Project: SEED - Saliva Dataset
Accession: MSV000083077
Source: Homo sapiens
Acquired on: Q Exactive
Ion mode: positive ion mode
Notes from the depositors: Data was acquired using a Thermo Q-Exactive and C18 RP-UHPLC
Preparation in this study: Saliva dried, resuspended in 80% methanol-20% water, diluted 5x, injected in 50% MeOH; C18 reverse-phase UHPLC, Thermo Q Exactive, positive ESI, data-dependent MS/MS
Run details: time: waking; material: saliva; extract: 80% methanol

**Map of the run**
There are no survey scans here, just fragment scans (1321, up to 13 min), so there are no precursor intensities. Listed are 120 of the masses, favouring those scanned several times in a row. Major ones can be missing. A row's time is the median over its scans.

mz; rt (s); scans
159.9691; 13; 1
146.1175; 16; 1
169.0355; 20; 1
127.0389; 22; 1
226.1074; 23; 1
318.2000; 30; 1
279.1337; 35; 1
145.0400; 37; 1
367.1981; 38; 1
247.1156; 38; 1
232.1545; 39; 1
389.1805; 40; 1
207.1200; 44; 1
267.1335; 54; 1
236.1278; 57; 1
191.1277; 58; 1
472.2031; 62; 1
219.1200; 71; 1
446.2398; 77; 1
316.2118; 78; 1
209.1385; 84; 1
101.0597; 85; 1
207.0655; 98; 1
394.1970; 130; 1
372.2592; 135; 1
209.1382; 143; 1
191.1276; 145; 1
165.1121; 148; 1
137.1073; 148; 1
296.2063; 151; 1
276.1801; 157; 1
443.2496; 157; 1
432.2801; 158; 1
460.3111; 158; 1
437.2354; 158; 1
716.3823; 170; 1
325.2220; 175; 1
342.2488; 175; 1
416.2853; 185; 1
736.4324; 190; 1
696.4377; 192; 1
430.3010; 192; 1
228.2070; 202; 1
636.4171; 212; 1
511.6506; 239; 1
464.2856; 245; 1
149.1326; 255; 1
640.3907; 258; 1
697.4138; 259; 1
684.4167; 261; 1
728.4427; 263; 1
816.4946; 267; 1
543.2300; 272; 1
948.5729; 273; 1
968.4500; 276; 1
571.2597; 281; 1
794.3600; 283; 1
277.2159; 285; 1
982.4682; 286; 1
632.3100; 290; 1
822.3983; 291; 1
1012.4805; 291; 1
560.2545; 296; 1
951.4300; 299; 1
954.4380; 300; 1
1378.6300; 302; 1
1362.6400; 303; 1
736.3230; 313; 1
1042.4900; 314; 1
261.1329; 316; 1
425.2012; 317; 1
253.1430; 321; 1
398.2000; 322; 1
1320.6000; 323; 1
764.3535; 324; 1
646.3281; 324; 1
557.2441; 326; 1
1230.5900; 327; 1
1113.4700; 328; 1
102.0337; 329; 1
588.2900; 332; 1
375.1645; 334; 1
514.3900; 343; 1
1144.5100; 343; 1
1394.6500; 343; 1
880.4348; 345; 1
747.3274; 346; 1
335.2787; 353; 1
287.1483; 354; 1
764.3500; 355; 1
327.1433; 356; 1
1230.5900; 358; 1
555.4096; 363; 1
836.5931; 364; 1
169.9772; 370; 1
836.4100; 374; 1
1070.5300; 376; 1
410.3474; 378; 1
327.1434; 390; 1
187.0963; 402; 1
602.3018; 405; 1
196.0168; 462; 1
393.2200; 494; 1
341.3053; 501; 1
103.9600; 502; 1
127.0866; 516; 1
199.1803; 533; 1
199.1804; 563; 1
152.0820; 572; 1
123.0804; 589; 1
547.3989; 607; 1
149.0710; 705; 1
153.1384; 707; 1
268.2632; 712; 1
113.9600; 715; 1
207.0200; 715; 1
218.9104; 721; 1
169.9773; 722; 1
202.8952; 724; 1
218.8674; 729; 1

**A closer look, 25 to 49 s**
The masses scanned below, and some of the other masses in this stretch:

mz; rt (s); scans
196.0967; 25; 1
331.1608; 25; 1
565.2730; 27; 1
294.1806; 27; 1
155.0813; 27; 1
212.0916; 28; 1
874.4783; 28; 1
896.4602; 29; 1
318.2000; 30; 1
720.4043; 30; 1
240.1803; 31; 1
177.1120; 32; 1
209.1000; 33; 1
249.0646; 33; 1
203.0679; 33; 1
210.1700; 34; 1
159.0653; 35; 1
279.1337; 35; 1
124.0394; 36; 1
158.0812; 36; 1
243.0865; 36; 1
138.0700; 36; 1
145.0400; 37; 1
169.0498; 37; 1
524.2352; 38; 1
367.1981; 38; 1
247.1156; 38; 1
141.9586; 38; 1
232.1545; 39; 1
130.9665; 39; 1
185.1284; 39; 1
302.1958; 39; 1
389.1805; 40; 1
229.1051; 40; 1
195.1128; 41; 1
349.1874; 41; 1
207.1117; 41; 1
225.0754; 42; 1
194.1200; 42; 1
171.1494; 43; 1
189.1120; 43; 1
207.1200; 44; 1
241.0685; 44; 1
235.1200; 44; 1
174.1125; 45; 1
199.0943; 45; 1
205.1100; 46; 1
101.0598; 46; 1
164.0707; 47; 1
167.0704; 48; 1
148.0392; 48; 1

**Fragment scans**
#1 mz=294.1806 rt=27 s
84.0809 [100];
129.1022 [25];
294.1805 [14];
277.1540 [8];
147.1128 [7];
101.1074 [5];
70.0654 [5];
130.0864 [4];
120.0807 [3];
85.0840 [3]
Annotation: Tentatively Lysylphenylalanine, NCCCCC(N)C(=O)NC(Cc1ccccc1)C(=O)O or a related isomer (C15H23N3O3, [M+H]+). Likely class: Carboxylic acids and derivatives.
Fragment ions:
  294.1805 C15H24N3O3+ (precursor)
  277.1540 C15H21N2O3+ loss of NH3
  147.1128 C6H15N2O2+ loss of C9H9NO
  129.1022 C6H13N2O+ loss of C9H11NO2
  101.1074 C5H13N2+ loss of C10H11NO3
  84.0809 C5H10N+
  70.0654 C4H8N+

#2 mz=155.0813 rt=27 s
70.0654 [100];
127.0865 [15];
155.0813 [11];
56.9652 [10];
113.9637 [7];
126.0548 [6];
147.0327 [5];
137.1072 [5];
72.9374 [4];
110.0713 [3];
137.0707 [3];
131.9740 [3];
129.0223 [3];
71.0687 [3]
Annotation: Tentatively Cyclo-prolylglycine, O=C1NCC(=O)N2CCCC12 or a related isomer (C7H10N2O2, [M+H]+). Likely class: Carboxylic acids and derivatives.
Fragment ions:
  155.0813 C7H11N2O2+ (precursor)
  127.0865 C6H11N2O+ loss of CO
  126.0548 C6H8NO2+ loss of CH3N
  70.0654 C4H8N+ loss of C3H3NO2

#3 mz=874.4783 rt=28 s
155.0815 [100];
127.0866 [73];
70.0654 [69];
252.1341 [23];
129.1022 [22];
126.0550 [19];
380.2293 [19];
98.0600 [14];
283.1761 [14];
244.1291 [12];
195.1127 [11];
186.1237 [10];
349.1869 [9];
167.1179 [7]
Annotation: Ion C40H64N11O11+, likely [M+H]+ of C40H63N11O11; structure open. Likely class: Polypeptides.
Ranked candidates for C40H63N11O11 [M+H]+:
  NCCCCC(NC(=O)CNC(=O)C1CCCN1C(=O)C1CCCN1C(=O)C1CCCN1C(=O)C1CCCN1C(=O)CN)C(=O)N1CCCC1C(=O)NC(CCC(N)=O)C(=O)O (in silico), p=0.14
  other, p=0.86
Fragment ions:
  252.1341 C12H18N3O3+
  244.1291 C10H18N3O4+
  195.1127 C10H15N2O2+
  186.1237 C8H16N3O2+
  167.1179 C9H15N2O+
  155.0815 C7H11N2O2+
  129.1022 C6H13N2O+
  127.0866 C6H11N2O+
  126.0550 C6H8NO2+
  98.0600 C5H8NO+
  70.0654 C4H8N+

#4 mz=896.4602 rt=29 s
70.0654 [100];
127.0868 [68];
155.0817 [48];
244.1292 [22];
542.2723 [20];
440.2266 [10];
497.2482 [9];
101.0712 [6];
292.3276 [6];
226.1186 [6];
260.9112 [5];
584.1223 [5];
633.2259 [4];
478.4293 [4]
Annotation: Elutes with scan 3, and the two masses fit one molecule, C40H63N11O11, as [M+H]+ there and [M+Na]+ here. That would make the ion C40H63N11NaO11+.
Fragment ions:
  584.1223 C19H19N11NaO10+
  226.1186 C10H16N3O3+
  155.0817 C7H11N2O2+
  127.0868 C6H11N2O+
  101.0712 C4H9N2O+
  70.0654 C4H8N+

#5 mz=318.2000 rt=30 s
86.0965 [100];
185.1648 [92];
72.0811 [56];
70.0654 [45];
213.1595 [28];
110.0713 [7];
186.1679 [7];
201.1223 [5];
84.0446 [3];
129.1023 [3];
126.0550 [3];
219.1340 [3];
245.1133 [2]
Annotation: Small ions: 110.0713 C5H8N3+, 86.0965 C5H12N+, 72.0811 C4H10N+, 70.0654 C4H8N+. No formula scored well. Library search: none.

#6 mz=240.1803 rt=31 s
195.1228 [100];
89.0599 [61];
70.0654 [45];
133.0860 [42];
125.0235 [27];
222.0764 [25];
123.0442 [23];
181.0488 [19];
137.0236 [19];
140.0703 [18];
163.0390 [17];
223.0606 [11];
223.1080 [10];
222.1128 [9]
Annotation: Composition C10H26NO5+; not identified further. Likely class: Organooxygen compounds. This scan alone may not settle the call.
Fragment ions:
  195.1228 C8H19O5+ loss of C2H7N
  89.0599 C4H9O2+

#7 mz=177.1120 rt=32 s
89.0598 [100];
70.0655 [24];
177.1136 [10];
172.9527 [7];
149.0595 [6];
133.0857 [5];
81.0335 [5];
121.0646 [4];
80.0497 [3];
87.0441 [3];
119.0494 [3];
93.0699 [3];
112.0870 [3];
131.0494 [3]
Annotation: Possibly a dimer of the ion at 89.0598. Small ions: 89.0598 C4H9O2+, 70.0655 C4H8N+. No formula scored well. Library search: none.

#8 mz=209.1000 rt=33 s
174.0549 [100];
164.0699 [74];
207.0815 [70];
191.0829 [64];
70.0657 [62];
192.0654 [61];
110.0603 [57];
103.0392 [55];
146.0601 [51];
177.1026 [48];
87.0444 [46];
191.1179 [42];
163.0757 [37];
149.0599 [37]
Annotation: Small ions: 110.0603 C6H8NO+, 70.0657 C4H8N+. No formula scored well. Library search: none.

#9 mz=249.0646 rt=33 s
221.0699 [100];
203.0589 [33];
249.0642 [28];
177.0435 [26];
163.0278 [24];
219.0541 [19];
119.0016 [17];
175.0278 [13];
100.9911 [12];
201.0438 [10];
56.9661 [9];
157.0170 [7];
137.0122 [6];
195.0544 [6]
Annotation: Likely calcium adduct ion: CaC8H17O6+.

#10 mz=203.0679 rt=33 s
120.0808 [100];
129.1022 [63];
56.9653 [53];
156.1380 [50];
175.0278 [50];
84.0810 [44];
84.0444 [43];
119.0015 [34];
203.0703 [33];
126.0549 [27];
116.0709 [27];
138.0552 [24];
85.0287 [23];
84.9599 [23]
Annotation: Small ions: 138.0552 C7H8NO2+, 126.0549 C6H8NO2+, 116.0709 C5H10NO2+, 85.0287 C4H5O2+, 84.0810 C5H10N+, 84.0444 C4H6NO+. No formula scored well. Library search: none.

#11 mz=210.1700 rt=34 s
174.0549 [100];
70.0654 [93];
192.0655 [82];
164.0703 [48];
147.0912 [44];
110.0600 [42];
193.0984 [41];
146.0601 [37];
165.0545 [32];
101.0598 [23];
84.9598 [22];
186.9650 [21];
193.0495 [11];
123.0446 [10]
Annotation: No formula scored well. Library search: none.

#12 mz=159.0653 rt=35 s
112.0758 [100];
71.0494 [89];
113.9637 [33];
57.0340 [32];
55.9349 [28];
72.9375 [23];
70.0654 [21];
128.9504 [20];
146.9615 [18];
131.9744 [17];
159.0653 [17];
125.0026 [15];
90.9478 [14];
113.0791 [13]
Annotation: Small ions: 71.0494 C4H7O+, 57.0340 C3H5O+. No formula scored well. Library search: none.

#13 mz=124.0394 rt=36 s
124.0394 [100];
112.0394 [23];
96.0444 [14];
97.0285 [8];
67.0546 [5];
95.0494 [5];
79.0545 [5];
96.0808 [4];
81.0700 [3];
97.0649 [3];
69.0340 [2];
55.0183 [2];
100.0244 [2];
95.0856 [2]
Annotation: Tentative composition C6H6NO2+.
Fragment ions:
  124.0394 C6H6NO2+ (precursor)
  97.0285 C5H5O2+ loss of HCN
  96.0444 C5H6NO+ loss of CO
  69.0340 C4H5O+ loss of C2HNO
  55.0183 C3H3O+ loss of C3H3NO

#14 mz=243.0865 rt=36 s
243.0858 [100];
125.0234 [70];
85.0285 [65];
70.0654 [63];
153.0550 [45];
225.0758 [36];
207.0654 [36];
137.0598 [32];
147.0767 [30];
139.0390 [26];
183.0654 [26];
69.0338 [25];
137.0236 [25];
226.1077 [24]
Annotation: Mass differences fit H2O to 225.0758, 2 H2O to 207.0654, C2H4O2 to 183.0654. Small ions: 153.0550 C8H9O3+, 147.0767 C5H11N2O3+, 139.0390 C7H7O3+, 125.0234 C6H5O3+, 85.0285 C4H5O2+, 70.0654 C4H8N+, 69.0338 C4H5O+. No formula scored well. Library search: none.

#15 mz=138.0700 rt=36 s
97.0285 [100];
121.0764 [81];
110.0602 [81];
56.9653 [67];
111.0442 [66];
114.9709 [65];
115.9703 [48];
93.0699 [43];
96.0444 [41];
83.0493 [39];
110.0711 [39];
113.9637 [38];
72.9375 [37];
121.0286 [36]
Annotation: No formula scored well. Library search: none.

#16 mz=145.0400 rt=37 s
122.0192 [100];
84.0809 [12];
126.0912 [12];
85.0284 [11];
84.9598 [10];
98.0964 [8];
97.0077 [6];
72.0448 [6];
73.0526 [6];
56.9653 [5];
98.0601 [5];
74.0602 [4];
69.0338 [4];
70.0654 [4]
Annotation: No formula scored well. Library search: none.

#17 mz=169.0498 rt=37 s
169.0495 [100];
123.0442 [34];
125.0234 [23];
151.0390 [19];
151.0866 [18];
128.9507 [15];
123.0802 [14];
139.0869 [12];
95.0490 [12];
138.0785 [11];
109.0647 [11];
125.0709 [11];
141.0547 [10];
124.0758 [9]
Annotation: Mass differences fit H2O to 151.0390, CO to 141.0547, CH2O2 to 123.0442, C2H2O3 to 95.0490. Small ions: 141.0547 C7H9O3+, 125.0234 C6H5O3+, 123.0442 C7H7O2+, 109.0647 C7H9O+, 95.0490 C6H7O+. No formula scored well. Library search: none.

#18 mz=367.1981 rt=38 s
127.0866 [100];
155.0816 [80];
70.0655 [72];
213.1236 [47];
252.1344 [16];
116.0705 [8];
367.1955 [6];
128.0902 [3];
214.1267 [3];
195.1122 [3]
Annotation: Tentatively NCC(=O)N1CCCC1C(=O)N1CCCC1C(=O)N1CCCC1C(=O)O or a related isomer (C17H26N4O5, [M+H]+). Likely class: Polypeptides.
Fragment ions:
  367.1955 C17H27N4O5+ (precursor)
  252.1344 C12H18N3O3+ loss of C5H9NO2
  213.1236 C10H17N2O3+ loss of C7H10N2O2
  155.0816 C7H11N2O2+
  127.0866 C6H11N2O+
  116.0705 C5H10NO2+
  70.0655 C4H8N+

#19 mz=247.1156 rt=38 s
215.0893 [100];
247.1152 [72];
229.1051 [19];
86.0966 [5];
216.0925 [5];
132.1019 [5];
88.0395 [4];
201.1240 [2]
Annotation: Mass differences fit H2O to 229.1051, CH4O to 215.0893. Small ions: 86.0966 C5H12N+. Ranked ion formulas (unconfirmed): C15H19OS+, score 0.29. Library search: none.

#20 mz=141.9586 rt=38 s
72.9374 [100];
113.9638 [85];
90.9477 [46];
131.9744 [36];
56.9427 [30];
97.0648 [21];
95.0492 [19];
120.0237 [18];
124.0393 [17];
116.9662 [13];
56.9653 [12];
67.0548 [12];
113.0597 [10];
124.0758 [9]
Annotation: Likely iron adduct ion: FeC3H4NO2+.

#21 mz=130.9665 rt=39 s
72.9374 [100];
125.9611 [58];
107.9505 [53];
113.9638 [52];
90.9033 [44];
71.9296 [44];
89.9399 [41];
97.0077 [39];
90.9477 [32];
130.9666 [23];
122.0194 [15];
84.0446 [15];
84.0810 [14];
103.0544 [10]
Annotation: Likely inorganic or metal-containing ion.

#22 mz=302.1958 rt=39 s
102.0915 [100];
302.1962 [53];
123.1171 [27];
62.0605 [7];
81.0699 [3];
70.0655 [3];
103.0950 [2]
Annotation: Tentatively CC1(C)CC(OC(=O)CCC(=O)O)CC(C)(C)N1CCO (C15H27NO5, [M+H]+).
Ranked candidates for C15H27NO5 [M+H]+:
  CC1(C)CC(OC(=O)CCC(=O)O)CC(C)(C)N1CCO, p=0.64
  CC1(C)CC(O)CC(C)(C)N1CCOC(=O)CCC(=O)O, p=0.05
  CCON1C(C)(C)CC(OC(=O)CCC(=O)O)CC1(C)C, p=0.04
  CC(O)N1C(C)(C)CC(OC(=O)CCC(=O)O)CC1(C)C, p=0.03
  other, p=0.24
Fragment ions:
  302.1962 C15H28NO5+ (precursor)
  123.1171 C9H15+ loss of C6H13NO5
  102.0915 C5H12NO+
  62.0605 C2H8NO+

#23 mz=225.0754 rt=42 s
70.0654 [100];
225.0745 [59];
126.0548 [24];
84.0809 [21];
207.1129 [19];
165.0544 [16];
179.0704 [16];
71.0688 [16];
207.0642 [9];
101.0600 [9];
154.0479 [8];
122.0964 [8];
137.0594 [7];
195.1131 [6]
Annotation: Mass differences fit CH2O2 to 179.0704, C2H4O2 to 165.0544. Small ions: 101.0600 C5H9O2+, 70.0654 C4H8N+. No formula scored well. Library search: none.

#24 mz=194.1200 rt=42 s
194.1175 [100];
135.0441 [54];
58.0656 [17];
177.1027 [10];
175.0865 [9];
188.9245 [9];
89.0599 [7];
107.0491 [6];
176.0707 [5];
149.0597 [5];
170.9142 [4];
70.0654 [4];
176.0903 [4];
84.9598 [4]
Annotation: Ion C11H16NO2+, likely [M+H]+ of C11H15NO2; structure open.
Ranked candidates for C11H15NO2 [M+H]+:
  Butyl 4-aminobenzoate, CCCCOC(=O)c1ccc(N)cc1, p=0.27
  pentyl pyridine-4-carboxylate, CCCCCOC(=O)c1ccncc1, p=0.07
  other, p=0.66
Fragment ions:
  194.1175 C11H16NO2+ (precursor)
  149.0597 C9H9O2+ loss of C2H7N
  135.0441 C8H7O2+ loss of C3H9N
  107.0491 C7H7O+ loss of C4H9NO
  70.0654 C4H8N+ loss of C7H8O2
  58.0656 C3H8N+ loss of C8H8O2

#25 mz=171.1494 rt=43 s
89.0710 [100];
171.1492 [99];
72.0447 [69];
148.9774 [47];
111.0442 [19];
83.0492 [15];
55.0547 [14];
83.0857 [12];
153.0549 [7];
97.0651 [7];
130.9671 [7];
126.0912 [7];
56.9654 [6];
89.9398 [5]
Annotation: Tentatively 3-Cyclohexyl-1,1-dimethylurea, CN(C)C(=O)NC1CCCCC1 (C9H18N2O, [M+H]+).
Ranked candidates for C9H18N2O [M+H]+:
  3-Cyclohexyl-1,1-dimethylurea, CN(C)C(=O)NC1CCCCC1, p=0.58
  N,N,4,4,6-pentamethyl-5,6-dihydro-1,3-oxazin-2-amine, CC1CC(C)(C)N=C(N(C)C)O1, p=0.03
  other, p=0.39
Fragment ions:
  171.1492 C9H19N2O+ (precursor)
  126.0912 C7H12NO+ loss of C2H7N
  97.0651 C6H9O+ loss of C3H10N2
  89.0710 C3H9N2O+ loss of C6H10
  83.0857 C6H11+ loss of C3H8N2O
  83.0492 C5H7O+ loss of C4H12N2
  72.0447 C3H6NO+ loss of C6H13N
  55.0547 C4H7+ loss of C5H12N2O

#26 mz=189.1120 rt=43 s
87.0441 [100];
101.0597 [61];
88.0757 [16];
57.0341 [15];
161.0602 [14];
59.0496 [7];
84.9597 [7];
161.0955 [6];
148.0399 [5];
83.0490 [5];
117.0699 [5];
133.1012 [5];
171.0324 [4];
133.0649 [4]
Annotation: Composition C9H17O4+; not identified further.
Fragment ions:
  117.0699 C9H9+
  101.0597 C5H9O2+ loss of C4H8O2
  87.0441 C4H7O2+ loss of C5H10O2
  83.0490 C5H7O+ loss of C4H10O3
  59.0496 C3H7O+ loss of C6H10O3
  57.0341 C3H5O+ loss of C6H12O3

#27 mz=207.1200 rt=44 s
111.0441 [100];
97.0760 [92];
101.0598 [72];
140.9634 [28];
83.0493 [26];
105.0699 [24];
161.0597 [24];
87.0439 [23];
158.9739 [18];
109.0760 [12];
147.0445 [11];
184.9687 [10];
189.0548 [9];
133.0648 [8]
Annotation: Small ions: 109.0760 C6H9N2+, 105.0699 C8H9+, 97.0760 C5H9N2+. No formula scored well. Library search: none.

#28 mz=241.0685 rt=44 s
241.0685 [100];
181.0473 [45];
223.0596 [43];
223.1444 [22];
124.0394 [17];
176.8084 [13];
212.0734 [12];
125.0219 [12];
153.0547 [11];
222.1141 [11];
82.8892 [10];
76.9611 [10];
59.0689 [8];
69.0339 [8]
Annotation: Ion C9H14NaO6+, likely [M+Na]+ of C9H14O6; structure open.

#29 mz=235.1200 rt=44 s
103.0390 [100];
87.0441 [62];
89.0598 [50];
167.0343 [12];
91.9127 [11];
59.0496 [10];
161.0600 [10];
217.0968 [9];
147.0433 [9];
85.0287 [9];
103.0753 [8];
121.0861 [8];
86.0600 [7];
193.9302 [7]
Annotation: Small ions: 103.0753 C5H11O2+, 89.0598 C4H9O2+, 87.0441 C4H7O2+, 86.0600 C4H8NO+, 85.0287 C4H5O2+, 59.0496 C3H7O+. No formula scored well. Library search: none.

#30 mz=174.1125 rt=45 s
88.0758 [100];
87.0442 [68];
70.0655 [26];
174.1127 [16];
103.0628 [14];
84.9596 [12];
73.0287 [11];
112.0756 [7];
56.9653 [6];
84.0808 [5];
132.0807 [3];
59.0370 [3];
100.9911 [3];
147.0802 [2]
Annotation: Ion C8H16NO3+, likely [M+H]+ of C8H15NO3; structure open.
Fragment ions:
  174.1127 C8H16NO3+ (precursor)
  112.0756 C6H10NO+ loss of C2H6O2
  88.0758 C4H10NO+ loss of C4H6O2
  87.0442 C4H7O2+ loss of C4H9NO
  84.0808 C5H10N+ loss of C3H6O3
  73.0287 C3H5O2+ loss of C5H11NO
  70.0655 C4H8N+ loss of C4H8O3

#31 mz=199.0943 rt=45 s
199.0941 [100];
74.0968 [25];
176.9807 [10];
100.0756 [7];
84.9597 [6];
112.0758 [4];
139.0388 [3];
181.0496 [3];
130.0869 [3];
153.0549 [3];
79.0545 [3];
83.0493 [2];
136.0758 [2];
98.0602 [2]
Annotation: Composition C8H16NaO4+; not identified further. Another ion of the same compound would help confirm this.

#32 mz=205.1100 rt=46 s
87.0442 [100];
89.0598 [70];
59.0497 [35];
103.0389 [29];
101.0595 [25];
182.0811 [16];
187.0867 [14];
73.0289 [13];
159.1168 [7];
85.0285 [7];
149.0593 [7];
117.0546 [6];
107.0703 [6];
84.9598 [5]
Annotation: Small ions: 159.1168 C12H15+, 59.0497 C3H7O+. No formula scored well. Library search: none.

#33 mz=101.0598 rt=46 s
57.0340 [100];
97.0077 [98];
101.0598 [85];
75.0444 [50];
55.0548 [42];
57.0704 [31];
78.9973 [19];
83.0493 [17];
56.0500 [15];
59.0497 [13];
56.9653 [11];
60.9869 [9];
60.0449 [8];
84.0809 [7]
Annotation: Ion C5H9O2+, likely [M+H]+ of C5H8O2; structure open.
Ranked candidates for C5H8O2 [M+H]+:
  CCC(=O)C(C)=O, p=0.05
  4-Oxopentanal, CC(=O)CCC=O, p=0.05
  Coffee furanone, CC1OCCC1=O, p=0.05
  other, p=0.85
Fragment ions:
  101.0598 C5H9O2+ (precursor)
  83.0493 C5H7O+ loss of H2O
  75.0444 C3H7O2+ loss of C2H2
  59.0497 C3H7O+ loss of C2H2O
  57.0704 C4H9+ loss of CO2
  57.0340 C3H5O+ loss of C2H4O
  55.0548 C4H7+ loss of CH2O2

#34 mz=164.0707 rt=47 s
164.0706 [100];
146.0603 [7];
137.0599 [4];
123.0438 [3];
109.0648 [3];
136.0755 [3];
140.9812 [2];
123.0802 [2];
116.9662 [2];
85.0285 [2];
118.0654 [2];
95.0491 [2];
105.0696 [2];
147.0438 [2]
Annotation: Composition C9H10NO2+; not identified further.
Fragment ions:
  164.0706 C9H10NO2+ (precursor)
  147.0438 C9H7O2+ loss of NH3
  146.0603 C9H8NO+ loss of H2O
  137.0599 C8H9O2+ loss of HCN
  136.0755 C8H10NO+ loss of CO
  123.0438 C7H7O2+ loss of C2H3N
  118.0654 C8H8N+ loss of CH2O2
  109.0648 C7H9O+ loss of C2HNO
  105.0696 C8H9+ loss of CHNO2
  95.0491 C6H7O+ loss of C3H3NO
  85.0285 C4H5O2+ loss of C5H5N

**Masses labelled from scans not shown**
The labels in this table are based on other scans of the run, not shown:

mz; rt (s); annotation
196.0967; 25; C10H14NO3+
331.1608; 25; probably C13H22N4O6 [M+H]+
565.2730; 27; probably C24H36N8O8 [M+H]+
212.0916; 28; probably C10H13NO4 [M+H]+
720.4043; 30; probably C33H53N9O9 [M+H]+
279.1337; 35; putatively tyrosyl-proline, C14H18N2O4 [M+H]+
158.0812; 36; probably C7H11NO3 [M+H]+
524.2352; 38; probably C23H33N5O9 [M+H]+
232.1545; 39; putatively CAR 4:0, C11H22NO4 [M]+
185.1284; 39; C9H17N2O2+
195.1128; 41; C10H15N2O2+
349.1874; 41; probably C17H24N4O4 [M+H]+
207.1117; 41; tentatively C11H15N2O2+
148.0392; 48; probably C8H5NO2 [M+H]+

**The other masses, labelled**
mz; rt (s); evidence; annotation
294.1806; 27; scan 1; tentatively Lysylphenylalanine or an isomer, C15H23N3O3 [M+H]+
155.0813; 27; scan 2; tentatively Cyclo-prolylglycine or an isomer, C7H10N2O2 [M+H]+
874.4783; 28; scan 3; probably C40H63N11O11 [M+H]+
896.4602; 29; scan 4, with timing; probably [M+Na]+ of the molecule that gives 874.4783 (C40H63N11O11)
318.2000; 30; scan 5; not assigned
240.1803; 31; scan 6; probably C10H26NO5+
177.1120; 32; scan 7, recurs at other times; not assigned (perhaps background, or a peak's tail)
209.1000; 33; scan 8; not assigned
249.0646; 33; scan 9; probably a calcium adduct ion
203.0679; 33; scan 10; not assigned
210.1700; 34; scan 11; not assigned
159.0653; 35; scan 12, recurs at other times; not assigned (perhaps background, or a peak's tail)
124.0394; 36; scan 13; tentatively C6H6NO2+
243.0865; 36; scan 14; not assigned
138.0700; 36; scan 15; not assigned
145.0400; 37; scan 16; not assigned
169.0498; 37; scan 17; not assigned
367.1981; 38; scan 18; tentatively NCC(=O)N1CCCC1C(=O)N1CCCC1C(=O)N1CCCC1C(=O)O or an isomer, C17H26N4O5 [M+H]+
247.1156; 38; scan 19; not assigned
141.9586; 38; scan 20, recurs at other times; probably an iron adduct ion (perhaps background, or a peak's tail)
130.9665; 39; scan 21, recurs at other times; probably an inorganic or metal-containing ion (perhaps background, or a peak's tail)
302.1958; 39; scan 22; tentatively CC1(C)CC(OC(=O)CCC(=O)O)CC(C)(C)N1CCO, C15H27NO5 [M+H]+, usually a lab contaminant
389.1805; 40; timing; probably [M+Na]+ of the molecule that gives 367.1981 (tentatively NCC(=O)N1CCCC1C(=O)N1CCCC1C(=O)N1CCCC1C(=O)O or an isomer)
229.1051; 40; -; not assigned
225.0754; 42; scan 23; not assigned
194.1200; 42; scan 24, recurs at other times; probably C11H15NO2 [M+H]+ (perhaps background, or a peak's tail)
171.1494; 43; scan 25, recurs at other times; tentatively 3-Cyclohexyl-1,1-dimethylurea, C9H18N2O [M+H]+ (perhaps background, or a peak's tail)
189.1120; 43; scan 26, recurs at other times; C9H17O4+ (perhaps background, or a peak's tail)
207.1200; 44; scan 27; not assigned
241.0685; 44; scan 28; probably C9H14O6 [M+Na]+
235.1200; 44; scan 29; not assigned
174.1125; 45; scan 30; probably C8H15NO3 [M+H]+
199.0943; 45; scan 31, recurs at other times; probably C8H16NaO4+ (perhaps background, or a peak's tail)
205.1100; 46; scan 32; not assigned
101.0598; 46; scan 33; probably C5H8O2 [M+H]+
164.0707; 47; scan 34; C9H10NO2+
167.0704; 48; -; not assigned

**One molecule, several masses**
- At 28 s, 2 masses probably come from one molecule, C40H63N11O11: 874.4783 [M+H]+ and 896.4602 [M+Na]+.
- At 38 s, 2 masses probably come from one molecule, tentatively NCC(=O)N1CCCC1C(=O)N1CCCC1C(=O)N1CCCC1C(=O)O or an isomer (C17H26N4O5): 367.1981 [M+H]+ and 389.1805 [M+Na]+.